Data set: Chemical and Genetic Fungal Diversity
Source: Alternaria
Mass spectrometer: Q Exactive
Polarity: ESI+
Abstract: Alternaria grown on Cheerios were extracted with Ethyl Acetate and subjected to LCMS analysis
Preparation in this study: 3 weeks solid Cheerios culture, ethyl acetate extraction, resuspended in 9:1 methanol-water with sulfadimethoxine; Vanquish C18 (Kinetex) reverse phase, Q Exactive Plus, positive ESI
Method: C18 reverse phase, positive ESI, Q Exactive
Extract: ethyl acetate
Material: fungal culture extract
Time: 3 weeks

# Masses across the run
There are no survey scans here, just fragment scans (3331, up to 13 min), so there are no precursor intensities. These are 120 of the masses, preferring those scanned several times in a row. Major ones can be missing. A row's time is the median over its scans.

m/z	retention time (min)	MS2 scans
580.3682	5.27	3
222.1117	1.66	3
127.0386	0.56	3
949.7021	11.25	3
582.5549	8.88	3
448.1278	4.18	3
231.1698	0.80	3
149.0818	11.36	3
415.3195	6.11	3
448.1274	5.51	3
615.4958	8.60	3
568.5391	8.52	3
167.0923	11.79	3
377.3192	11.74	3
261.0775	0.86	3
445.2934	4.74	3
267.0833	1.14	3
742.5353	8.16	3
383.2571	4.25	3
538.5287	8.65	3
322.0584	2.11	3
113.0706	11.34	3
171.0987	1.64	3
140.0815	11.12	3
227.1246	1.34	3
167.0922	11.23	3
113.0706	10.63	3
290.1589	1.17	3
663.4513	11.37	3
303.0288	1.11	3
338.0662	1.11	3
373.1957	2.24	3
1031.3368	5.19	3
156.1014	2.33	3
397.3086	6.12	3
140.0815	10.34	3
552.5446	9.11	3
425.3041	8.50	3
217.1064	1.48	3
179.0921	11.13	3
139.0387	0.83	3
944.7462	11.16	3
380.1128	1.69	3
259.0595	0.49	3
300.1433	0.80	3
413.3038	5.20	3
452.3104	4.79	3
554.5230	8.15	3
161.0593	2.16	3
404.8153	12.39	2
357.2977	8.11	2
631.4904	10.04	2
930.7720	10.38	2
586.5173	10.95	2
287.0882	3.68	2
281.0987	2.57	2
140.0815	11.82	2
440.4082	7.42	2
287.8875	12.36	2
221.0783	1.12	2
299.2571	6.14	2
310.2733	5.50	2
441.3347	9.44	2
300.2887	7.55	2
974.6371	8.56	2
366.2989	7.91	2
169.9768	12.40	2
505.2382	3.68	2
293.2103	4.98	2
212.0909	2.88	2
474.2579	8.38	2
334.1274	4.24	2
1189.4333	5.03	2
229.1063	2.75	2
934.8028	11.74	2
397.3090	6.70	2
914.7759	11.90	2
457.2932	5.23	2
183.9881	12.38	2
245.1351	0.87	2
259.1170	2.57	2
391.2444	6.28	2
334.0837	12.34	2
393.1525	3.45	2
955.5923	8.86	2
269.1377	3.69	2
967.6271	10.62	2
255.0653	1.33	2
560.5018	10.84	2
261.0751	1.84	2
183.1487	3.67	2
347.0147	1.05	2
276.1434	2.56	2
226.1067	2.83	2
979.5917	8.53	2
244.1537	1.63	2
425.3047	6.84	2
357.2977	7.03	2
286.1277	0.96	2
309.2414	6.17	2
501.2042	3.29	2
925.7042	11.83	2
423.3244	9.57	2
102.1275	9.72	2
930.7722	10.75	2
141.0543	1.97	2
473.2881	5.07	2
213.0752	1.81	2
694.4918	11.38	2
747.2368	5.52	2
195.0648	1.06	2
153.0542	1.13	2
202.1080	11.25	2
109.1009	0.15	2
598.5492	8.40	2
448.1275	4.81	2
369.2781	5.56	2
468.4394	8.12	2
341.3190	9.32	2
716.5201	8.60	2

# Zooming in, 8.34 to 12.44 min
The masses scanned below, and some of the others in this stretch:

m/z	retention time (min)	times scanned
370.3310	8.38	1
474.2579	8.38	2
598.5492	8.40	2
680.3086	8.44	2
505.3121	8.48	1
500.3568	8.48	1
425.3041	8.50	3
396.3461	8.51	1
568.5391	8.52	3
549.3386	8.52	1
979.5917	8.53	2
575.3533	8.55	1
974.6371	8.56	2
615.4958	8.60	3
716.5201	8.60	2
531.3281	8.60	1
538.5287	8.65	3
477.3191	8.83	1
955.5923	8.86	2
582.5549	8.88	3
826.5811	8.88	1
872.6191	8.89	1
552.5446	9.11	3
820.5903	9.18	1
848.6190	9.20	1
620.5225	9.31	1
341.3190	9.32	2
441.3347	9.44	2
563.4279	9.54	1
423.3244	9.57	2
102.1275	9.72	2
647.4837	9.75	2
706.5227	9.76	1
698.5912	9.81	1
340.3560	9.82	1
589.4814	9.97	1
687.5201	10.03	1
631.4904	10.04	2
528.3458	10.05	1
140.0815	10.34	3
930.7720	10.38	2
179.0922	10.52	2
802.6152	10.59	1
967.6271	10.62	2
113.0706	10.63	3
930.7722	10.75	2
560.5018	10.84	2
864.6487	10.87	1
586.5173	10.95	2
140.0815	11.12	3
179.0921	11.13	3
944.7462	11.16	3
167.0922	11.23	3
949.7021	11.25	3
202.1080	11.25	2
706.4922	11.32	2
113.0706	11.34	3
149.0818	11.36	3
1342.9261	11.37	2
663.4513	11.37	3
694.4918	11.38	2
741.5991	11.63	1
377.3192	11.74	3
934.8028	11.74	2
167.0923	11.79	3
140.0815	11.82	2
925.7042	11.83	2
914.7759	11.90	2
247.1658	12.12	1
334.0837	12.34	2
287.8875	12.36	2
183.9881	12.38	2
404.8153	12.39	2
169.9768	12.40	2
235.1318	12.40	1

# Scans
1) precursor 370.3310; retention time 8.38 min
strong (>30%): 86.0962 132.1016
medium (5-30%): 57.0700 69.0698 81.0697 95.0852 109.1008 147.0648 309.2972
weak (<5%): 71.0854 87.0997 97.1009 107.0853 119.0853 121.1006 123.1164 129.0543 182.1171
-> Ion C22H44NO3+, likely [M+H]+ of C22H43NO3; structure open. Estimated probability 0.95. Class: Carboxylic acids and derivatives.
Annotated peaks:
- 57.0700: C4H9+
- 69.0698: C5H9+
- 71.0854: C5H11+
- 81.0697: C6H9+
- 86.0962: C5H12N+
- 95.0852: C7H11+
- 109.1008: C8H13+
- 129.0543: C6H9O3+
- 132.1016: C6H14NO2+
- 182.1171: C10H16NO2+

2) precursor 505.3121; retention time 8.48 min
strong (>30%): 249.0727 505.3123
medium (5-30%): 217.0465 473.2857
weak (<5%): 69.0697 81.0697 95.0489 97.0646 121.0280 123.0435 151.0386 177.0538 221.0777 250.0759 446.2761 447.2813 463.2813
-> Ion C27H46NaO7+, likely [M+Na]+ of C27H46O7; structure open. Estimated probability 0.97.
Annotated peaks:
- 151.0386: C8H7O3+
- 217.0465: C10H10NaO4+
- 221.0777: C10H14NaO4+
- 249.0727: C11H14NaO5+
- 473.2857: C26H42NaO6+ (CH4O lost)
- 505.3123: C27H46NaO7+ (precursor)

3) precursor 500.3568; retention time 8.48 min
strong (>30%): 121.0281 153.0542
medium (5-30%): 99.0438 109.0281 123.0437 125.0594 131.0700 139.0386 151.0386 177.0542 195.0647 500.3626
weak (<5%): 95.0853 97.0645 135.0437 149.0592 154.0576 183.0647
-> Comes out with scan 2, and together they fit one molecule, C27H46O7, as [M+Na]+ there and [M+NH4]+ here. The ion is then C27H50NO7+.
Annotated peaks:
- 99.0438: C5H7O2+
- 109.0281: C6H5O2+
- 121.0281: C7H5O2+
- 123.0437: C7H7O2+
- 125.0594: C7H9O2+
- 131.0700: C6H11O3+
- 135.0437: C8H7O2+
- 139.0386: C7H7O3+
- 149.0592: C9H9O2+
- 151.0386: C8H7O3+
- 153.0542: C8H9O3+
- 177.0542: C10H9O3+
- 195.0647: C10H11O4+
- 500.3626: C27H50NO7+ (precursor)

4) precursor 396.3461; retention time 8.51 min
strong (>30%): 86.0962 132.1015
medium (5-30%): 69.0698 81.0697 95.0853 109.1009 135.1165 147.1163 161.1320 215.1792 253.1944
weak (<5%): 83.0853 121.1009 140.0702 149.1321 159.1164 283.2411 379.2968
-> Ion C24H46NO3+, likely [M+H]+ of C24H45NO3; structure open. Estimated probability 0.97. Class: Carboxylic acids and derivatives.
Annotated peaks:
- 69.0698: C5H9+
- 81.0697: C6H9+
- 83.0853: C6H11+
- 86.0962: C5H12N+
- 95.0853: C7H11+
- 109.1009: C8H13+
- 132.1015: C6H14NO2+
- 135.1165: C10H15+
- 140.0702: C7H10NO2+
- 147.1163: C11H15+
- 159.1164: C12H15+
- 161.1320: C12H17+
- 215.1792: C16H23+
- 283.2411: C21H31+

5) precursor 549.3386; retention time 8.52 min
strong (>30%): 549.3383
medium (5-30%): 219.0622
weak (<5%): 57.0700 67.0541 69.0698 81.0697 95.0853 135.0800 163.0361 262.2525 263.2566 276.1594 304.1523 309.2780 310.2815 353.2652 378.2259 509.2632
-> Best ion formula, uncertain: C29H50NaO8+. This ion alone may not settle the call. Estimated probability 0.85.
Annotated peaks:
- 57.0700: C4H9+
- 67.0541: C5H7+
- 69.0698: C5H9+
- 81.0697: C6H9+
- 95.0853: C7H11+
- 135.0800: C9H11O+
- 163.0361: C7H8NaO3+
- 219.0622: C10H12NaO4+
- 309.2780: C20H37O2+
- 353.2652: C19H38NaO4+ (C10H12O4 lost)
- 549.3383: C29H50NaO8+ (precursor)

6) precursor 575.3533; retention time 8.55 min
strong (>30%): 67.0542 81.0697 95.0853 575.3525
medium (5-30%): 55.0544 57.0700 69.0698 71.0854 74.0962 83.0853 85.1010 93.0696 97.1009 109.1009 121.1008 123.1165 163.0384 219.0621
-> Best ion formula, uncertain: C31H52NaO8+. This ion alone may not settle the call. Estimated probability 0.81.
Annotated peaks:
- 55.0544: C4H7+
- 57.0700: C4H9+
- 67.0542: C5H7+
- 69.0698: C5H9+
- 71.0854: C5H11+
- 81.0697: C6H9+
- 83.0853: C6H11+
- 85.1010: C6H13+
- 93.0696: C7H9+
- 95.0853: C7H11+
- 97.1009: C7H13+
- 109.1009: C8H13+
- 123.1165: C9H15+
- 163.0384: C9H7O3+
- 219.0621: C10H12NaO4+
- 575.3525: C31H52NaO8+ (precursor)

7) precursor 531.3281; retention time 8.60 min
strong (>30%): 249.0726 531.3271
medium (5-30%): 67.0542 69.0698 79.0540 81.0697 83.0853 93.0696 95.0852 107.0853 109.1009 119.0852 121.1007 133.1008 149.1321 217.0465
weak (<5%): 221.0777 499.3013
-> Ion C29H48NaO7+, likely [M+Na]+ of C29H48O7; structure open. Estimated probability 0.96.
Annotated peaks:
- 67.0542: C5H7+
- 69.0698: C5H9+
- 79.0540: C6H7+
- 81.0697: C6H9+
- 83.0853: C6H11+
- 93.0696: C7H9+
- 95.0852: C7H11+
- 107.0853: C8H11+
- 109.1009: C8H13+
- 119.0852: C9H11+
- 133.1008: C10H13+
- 149.1321: C11H17+
- 217.0465: C10H10NaO4+
- 221.0777: C10H14NaO4+
- 249.0726: C11H14NaO5+
- 499.3013: C28H44NaO6+ (CH4O lost)
- 531.3271: C29H48NaO7+ (precursor)

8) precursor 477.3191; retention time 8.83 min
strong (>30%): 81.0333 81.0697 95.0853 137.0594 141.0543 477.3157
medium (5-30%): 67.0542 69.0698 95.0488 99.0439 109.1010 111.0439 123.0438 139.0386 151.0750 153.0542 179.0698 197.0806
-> Precursor ion composition C28H45O6+; no structure assigned.
Annotated peaks:
- 67.0542: C5H7+
- 69.0698: C5H9+
- 81.0333: C5H5O+
- 81.0697: C6H9+
- 95.0488: C6H7O+
- 95.0853: C7H11+
- 99.0439: C5H7O2+
- 109.1010: C8H13+
- 111.0439: C6H7O2+
- 123.0438: C7H7O2+
- 137.0594: C8H9O2+
- 139.0386: C7H7O3+
- 141.0543: C7H9O3+
- 151.0750: C9H11O2+
- 153.0542: C8H9O3+
- 179.0698: C10H11O3+
- 197.0806: C10H13O4+
- 477.3157: C28H45O6+ (precursor)

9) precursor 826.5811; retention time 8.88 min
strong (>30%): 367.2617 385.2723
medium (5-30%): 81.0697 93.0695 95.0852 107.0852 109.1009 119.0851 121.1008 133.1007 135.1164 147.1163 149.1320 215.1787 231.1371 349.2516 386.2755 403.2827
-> By mass alone: 149.1320 C11H17+, 147.1163 C11H15+, 135.1164 C10H15+, 133.1007 C10H13+, 119.0851 C9H11+, 109.1009 C8H13+, 107.0852 C8H11+, 95.0852 C7H11+, 93.0695 C7H9+, 81.0697 C6H9+. Formula: undetermined. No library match.

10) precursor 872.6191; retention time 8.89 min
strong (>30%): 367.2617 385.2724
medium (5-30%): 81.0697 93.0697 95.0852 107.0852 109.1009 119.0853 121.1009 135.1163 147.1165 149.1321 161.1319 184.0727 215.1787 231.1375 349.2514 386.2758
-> By mass alone: 161.1319 C12H17+, 149.1321 C11H17+, 147.1165 C11H15+, 135.1163 C10H15+, 119.0853 C9H11+, 109.1009 C8H13+, 107.0852 C8H11+, 95.0852 C7H11+, 93.0697 C7H9+, 81.0697 C6H9+. Formula: undetermined. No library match.

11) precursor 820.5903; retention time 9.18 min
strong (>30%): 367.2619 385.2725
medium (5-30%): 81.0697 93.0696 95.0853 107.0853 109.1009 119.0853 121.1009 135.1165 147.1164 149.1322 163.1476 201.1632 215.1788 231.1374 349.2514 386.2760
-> Ion C47H82NO10+, likely [M+NH4]+ of C47H78O10; structure open. Estimated probability 0.92.
Annotated peaks:
- 81.0697: C6H9+
- 93.0696: C7H9+
- 95.0853: C7H11+
- 107.0853: C8H11+
- 109.1009: C8H13+
- 119.0853: C9H11+
- 135.1165: C10H15+
- 147.1164: C11H15+
- 149.1322: C11H17+
- 163.1476: C12H19+
- 201.1632: C15H21+
- 215.1788: C16H23+
- 231.1374: C15H19O2+
- 349.2514: C25H33O+
- 367.2619: C25H35O2+
- 385.2725: C25H37O3+

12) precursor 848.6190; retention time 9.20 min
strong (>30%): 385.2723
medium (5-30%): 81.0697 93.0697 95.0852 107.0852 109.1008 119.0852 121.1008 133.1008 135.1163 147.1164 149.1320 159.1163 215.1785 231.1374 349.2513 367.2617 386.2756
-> By mass alone: 159.1163 C12H15+, 149.1320 C11H17+, 147.1164 C11H15+, 135.1163 C10H15+, 133.1008 C10H13+, 119.0852 C9H11+, 109.1008 C8H13+, 107.0852 C8H11+, 95.0852 C7H11+, 93.0697 C7H9+, 81.0697 C6H9+. Formula: undetermined. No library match.

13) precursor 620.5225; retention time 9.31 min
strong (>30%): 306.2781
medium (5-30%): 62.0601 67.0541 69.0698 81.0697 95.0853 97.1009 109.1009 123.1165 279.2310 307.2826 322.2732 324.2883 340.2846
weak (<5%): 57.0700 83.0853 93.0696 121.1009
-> Composition C38H70NO5+; not identified further. Estimated probability 0.93.
Annotated peaks:
- 57.0700: C4H9+
- 62.0601: C2H8NO+
- 67.0541: C5H7+
- 69.0698: C5H9+
- 81.0697: C6H9+
- 83.0853: C6H11+
- 93.0696: C7H9+
- 95.0853: C7H11+
- 97.1009: C7H13+
- 109.1009: C8H13+
- 123.1165: C9H15+
- 279.2310: C18H31O2+
- 306.2781: C20H36NO+
- 322.2732: C20H36NO2+
- 324.2883: C20H38NO2+
- 340.2846: C20H38NO3+

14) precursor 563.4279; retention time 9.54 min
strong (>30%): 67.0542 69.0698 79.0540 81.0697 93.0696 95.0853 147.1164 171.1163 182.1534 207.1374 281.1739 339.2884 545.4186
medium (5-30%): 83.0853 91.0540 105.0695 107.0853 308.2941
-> Best ion formula, uncertain: C34H59O6+. Estimated probability 0.81.
Annotated peaks:
- 67.0542: C5H7+
- 69.0698: C5H9+
- 79.0540: C6H7+
- 81.0697: C6H9+
- 83.0853: C6H11+
- 91.0540: C7H7+
- 93.0696: C7H9+
- 95.0853: C7H11+
- 105.0695: C8H9+
- 107.0853: C8H11+
- 147.1164: C11H15+
- 171.1163: C13H15+
- 207.1374: C13H19O2+
- 281.1739: C16H25O4+
- 339.2884: C21H39O3+
- 545.4186: C34H57O5+ (H2O lost)

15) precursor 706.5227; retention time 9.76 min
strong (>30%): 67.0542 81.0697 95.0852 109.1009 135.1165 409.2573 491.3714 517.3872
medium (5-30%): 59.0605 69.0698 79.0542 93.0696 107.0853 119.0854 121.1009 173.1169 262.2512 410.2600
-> Best ion formula, uncertain: C41H72NO8+.
Annotated peaks:
- 67.0542: C5H7+
- 69.0698: C5H9+
- 79.0542: C6H7+
- 81.0697: C6H9+
- 93.0696: C7H9+
- 95.0852: C7H11+
- 107.0853: C8H11+
- 109.1009: C8H13+
- 119.0854: C9H11+
- 135.1165: C10H15+
- 173.1169: C9H17O3+
- 262.2512: C18H32N+
- 409.2573: C23H37O6+
- 491.3714: C30H51O5+
- 517.3872: C32H53O5+ (C9H19NO3 lost)

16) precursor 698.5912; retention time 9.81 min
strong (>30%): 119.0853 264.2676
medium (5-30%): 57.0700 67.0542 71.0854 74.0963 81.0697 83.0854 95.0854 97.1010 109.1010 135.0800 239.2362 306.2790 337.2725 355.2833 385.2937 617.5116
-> Formula only (level 4): C41H79NO7, [M+H]+.
Annotated peaks:
- 57.0700: C4H9+
- 67.0542: C5H7+
- 71.0854: C5H11+
- 74.0963: C4H12N+
- 81.0697: C6H9+
- 83.0854: C6H11+
- 95.0854: C7H11+
- 97.1010: C7H13+
- 109.1010: C8H13+
- 119.0853: C9H11+
- 135.0800: C9H11O+
- 239.2362: C16H31O+
- 264.2676: C18H34N+
- 306.2790: C20H36NO+
- 337.2725: C21H37O3+
- 355.2833: C21H39O4+
- 385.2937: C22H41O5+
- 617.5116: C39H69O5+

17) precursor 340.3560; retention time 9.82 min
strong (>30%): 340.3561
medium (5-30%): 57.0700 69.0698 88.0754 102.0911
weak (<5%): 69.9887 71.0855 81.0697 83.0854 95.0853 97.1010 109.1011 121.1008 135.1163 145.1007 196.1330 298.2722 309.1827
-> Ion C22H46NO+, likely [M+H]+ of C22H45NO; structure open. Estimated probability 0.97.
Annotated peaks:
- 57.0700: C4H9+
- 69.0698: C5H9+
- 71.0855: C5H11+
- 81.0697: C6H9+
- 83.0854: C6H11+
- 88.0754: C4H10NO+
- 95.0853: C7H11+
- 97.1010: C7H13+
- 102.0911: C5H12NO+
- 109.1011: C8H13+
- 135.1163: C10H15+
- 340.3561: C22H46NO+ (precursor)
Structure candidates for C22H45NO [M+H]+, most likely first:
- Docosanamide, CCCCCCCCCCCCCCCCCCCCCC(N)=O: 0.44
- none of these: 0.56

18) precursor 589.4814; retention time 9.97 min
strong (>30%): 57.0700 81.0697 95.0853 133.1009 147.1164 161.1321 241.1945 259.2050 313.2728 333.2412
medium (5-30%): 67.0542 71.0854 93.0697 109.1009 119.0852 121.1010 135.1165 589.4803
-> Ion C37H65O5+, likely [M+H]+ of C37H64O5; structure open. Estimated probability 0.92. Class: Glycerolipids.
Annotated peaks:
- 57.0700: C4H9+
- 67.0542: C5H7+
- 71.0854: C5H11+
- 81.0697: C6H9+
- 93.0697: C7H9+
- 95.0853: C7H11+
- 109.1009: C8H13+
- 119.0852: C9H11+
- 133.1009: C10H13+
- 135.1165: C10H15+
- 147.1164: C11H15+
- 161.1321: C12H17+
- 241.1945: C18H25+
- 259.2050: C18H27O+
- 313.2728: C19H37O3+
- 333.2412: C21H33O3+
- 589.4803: C37H65O5+ (precursor)

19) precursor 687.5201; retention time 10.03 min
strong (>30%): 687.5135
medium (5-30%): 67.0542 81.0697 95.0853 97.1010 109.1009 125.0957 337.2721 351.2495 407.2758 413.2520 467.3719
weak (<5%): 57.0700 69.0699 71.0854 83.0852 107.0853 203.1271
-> Best ion formula, uncertain: C38H72NO9+. What was isolated is the M+1 isotope of that ion. Estimated probability 0.64.

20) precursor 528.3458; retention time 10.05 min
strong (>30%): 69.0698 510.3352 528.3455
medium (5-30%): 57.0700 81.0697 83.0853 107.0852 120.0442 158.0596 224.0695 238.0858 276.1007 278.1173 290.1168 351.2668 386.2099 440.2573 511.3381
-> Level 4: C35H46NO3+.
Annotated peaks:
- 57.0700: C4H9+
- 69.0698: C5H9+
- 81.0697: C6H9+
- 83.0853: C6H11+
- 107.0852: C8H11+
- 120.0442: C7H6NO+
- 158.0596: C10H8NO+
- 224.0695: C14H10NO2+
- 238.0858: C15H12NO2+
- 276.1007: C18H14NO2+
- 278.1173: C18H16NO2+
- 290.1168: C19H16NO2+
- 351.2668: C25H35O+ (C10H11NO2 lost)
- 386.2099: C26H28NO2+ (C9H18O lost)
- 440.2573: C30H34NO2+ (C5H12O lost)
- 510.3352: C35H44NO2+ (H2O lost)
- 528.3455: C35H46NO3+ (precursor)

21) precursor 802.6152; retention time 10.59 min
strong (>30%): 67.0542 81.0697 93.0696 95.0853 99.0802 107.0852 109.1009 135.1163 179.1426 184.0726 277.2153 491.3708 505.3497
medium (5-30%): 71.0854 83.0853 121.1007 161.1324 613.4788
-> By mass alone: 161.1324 C12H17+, 135.1163 C10H15+, 109.1009 C8H13+, 107.0852 C8H11+, 99.0802 C6H11O+, 95.0853 C7H11+, 93.0696 C7H9+, 83.0853 C6H11+, 81.0697 C6H9+, 71.0854 C5H11+, 67.0542 C5H7+. Formula: undetermined. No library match.

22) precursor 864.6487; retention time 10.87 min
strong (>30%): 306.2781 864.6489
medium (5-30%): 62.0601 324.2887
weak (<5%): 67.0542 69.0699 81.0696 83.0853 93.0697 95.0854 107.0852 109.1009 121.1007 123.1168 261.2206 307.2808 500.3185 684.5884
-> Tentatively the lipid HexCer 42:2;O4 (C48H91NO10, [M+Na]+). This ion alone may not settle the call. Estimated probability 0.62.
Annotated peaks:
- 62.0601: C2H8NO+
- 67.0542: C5H7+
- 69.0699: C5H9+
- 81.0696: C6H9+
- 83.0853: C6H11+
- 93.0697: C7H9+
- 95.0854: C7H11+
- 109.1009: C8H13+
- 261.2206: C18H29O+
- 306.2781: C20H36NO+
- 324.2887: C20H38NO2+
- 864.6489: C48H91NNaO10+ (precursor)

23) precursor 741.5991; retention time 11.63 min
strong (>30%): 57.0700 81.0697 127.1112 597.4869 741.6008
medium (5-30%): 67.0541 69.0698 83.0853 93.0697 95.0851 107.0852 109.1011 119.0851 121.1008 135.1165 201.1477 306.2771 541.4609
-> Ranked ion formulas (unconfirmed): C47H81O6+, score 0.51. Top candidate: [M+H]+ of C47H80O6. Under C47H81O6+: assigned ions: 597.4869 C39H65O4+, 541.4609 C36H61O3+, 201.1477 C11H21O3+, 135.1165 C10H15+, 127.1112 C8H15O+, 119.0851 C9H11+, 109.1011 C8H13+, 107.0852 C8H11+, 95.0851 C7H11+, 93.0697 C7H9+, 83.0853 C6H11+, 81.0697 C6H9+, 69.0698 C5H9+, 67.0541 C5H7+, 57.0700 C4H9+. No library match.

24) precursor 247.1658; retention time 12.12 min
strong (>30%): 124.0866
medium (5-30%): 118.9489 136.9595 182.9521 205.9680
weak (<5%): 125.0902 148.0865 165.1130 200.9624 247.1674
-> Composition C12H19N6+; not identified further. This scan alone may not settle the call. Estimated probability 0.95.
Annotated peaks:
- 124.0866: C6H10N3+ (C6H9N3 lost)
- 247.1674: C12H19N6+ (precursor)

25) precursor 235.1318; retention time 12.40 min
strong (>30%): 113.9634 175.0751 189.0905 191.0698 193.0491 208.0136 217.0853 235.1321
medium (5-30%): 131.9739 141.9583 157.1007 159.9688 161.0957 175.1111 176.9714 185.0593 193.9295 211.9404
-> Best ion formula, uncertain: C14H19O3+.

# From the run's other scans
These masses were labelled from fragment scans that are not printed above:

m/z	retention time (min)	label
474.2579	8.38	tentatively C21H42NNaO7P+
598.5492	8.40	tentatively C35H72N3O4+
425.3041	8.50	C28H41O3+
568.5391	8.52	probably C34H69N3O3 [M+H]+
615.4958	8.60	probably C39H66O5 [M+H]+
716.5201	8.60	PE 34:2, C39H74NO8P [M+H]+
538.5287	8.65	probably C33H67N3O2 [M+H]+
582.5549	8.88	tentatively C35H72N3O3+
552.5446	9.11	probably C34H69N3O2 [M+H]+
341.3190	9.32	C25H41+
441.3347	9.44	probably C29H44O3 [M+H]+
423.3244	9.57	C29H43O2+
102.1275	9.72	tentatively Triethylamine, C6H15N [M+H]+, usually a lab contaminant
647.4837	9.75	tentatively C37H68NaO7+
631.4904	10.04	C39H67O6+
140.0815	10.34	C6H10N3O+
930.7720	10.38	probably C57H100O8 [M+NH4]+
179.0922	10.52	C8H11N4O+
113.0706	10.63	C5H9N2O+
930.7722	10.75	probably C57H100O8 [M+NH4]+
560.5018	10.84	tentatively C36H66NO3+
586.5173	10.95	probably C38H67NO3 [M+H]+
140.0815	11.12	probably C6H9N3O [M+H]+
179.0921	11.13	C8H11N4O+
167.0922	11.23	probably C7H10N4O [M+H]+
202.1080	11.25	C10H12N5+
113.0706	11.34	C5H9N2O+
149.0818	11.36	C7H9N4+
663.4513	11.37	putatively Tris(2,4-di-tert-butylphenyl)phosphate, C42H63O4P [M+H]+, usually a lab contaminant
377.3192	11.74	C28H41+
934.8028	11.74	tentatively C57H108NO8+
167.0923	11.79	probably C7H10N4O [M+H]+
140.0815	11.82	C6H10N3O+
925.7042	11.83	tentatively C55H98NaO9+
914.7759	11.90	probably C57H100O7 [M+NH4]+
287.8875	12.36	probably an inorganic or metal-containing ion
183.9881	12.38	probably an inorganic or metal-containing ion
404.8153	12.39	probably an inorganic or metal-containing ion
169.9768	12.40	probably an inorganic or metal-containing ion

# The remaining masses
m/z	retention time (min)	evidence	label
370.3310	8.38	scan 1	probably C22H43NO3 [M+H]+
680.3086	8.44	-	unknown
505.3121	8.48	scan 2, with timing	probably [M+Na]+ of the molecule that gives 500.3568 (C27H46O7)
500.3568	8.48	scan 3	probably C27H46O7 [M+NH4]+
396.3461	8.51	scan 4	probably C24H45NO3 [M+H]+
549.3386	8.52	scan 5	tentatively C29H50NaO8+
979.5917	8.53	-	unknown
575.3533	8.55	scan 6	tentatively C31H52NaO8+
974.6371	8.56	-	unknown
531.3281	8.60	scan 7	probably C29H48O7 [M+Na]+
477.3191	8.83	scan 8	C28H45O6+
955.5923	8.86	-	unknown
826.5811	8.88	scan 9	unknown
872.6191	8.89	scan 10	unknown
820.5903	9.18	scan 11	probably C47H78O10 [M+NH4]+
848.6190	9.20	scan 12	unknown
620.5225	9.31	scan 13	C38H70NO5+
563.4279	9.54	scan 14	tentatively C34H59O6+
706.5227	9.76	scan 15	tentatively C41H72NO8+
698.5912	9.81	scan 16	probably C41H79NO7 [M+H]+
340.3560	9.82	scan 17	probably C22H45NO [M+H]+
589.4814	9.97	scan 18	probably C37H64O5 [M+H]+
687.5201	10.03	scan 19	perhaps an isotope peak of C38H72NO9+
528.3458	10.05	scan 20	C35H46NO3+
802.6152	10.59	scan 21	unknown
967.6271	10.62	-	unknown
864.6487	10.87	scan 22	tentatively HexCer 42:2;O4, C48H91NO10 [M+Na]+
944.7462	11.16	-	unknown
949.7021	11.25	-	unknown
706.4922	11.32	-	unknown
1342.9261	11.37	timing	probably [2M+NH4]+ of the molecule that gives 663.4513 (putatively Tris(2,4-di-tert-butylphenyl)phosphate), usually a lab contaminant
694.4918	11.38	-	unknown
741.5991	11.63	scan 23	unknown
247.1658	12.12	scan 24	probably C12H19N6+
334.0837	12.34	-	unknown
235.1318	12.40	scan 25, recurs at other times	tentatively C14H19O3+ (perhaps background, or a peak's tail)

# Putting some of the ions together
- At 8.48 min, 2 masses probably come from one molecule, C27H46O7: 500.3568 [M+NH4]+ and 505.3121 [M+Na]+.
- At 11.37 min, 2 masses probably come from one molecule, putatively Tris(2,4-di-tert-butylphenyl)phosphate (C42H63O4P), usually a lab contaminant: 663.4513 [M+H]+ and 1342.9261 [2M+NH4]+.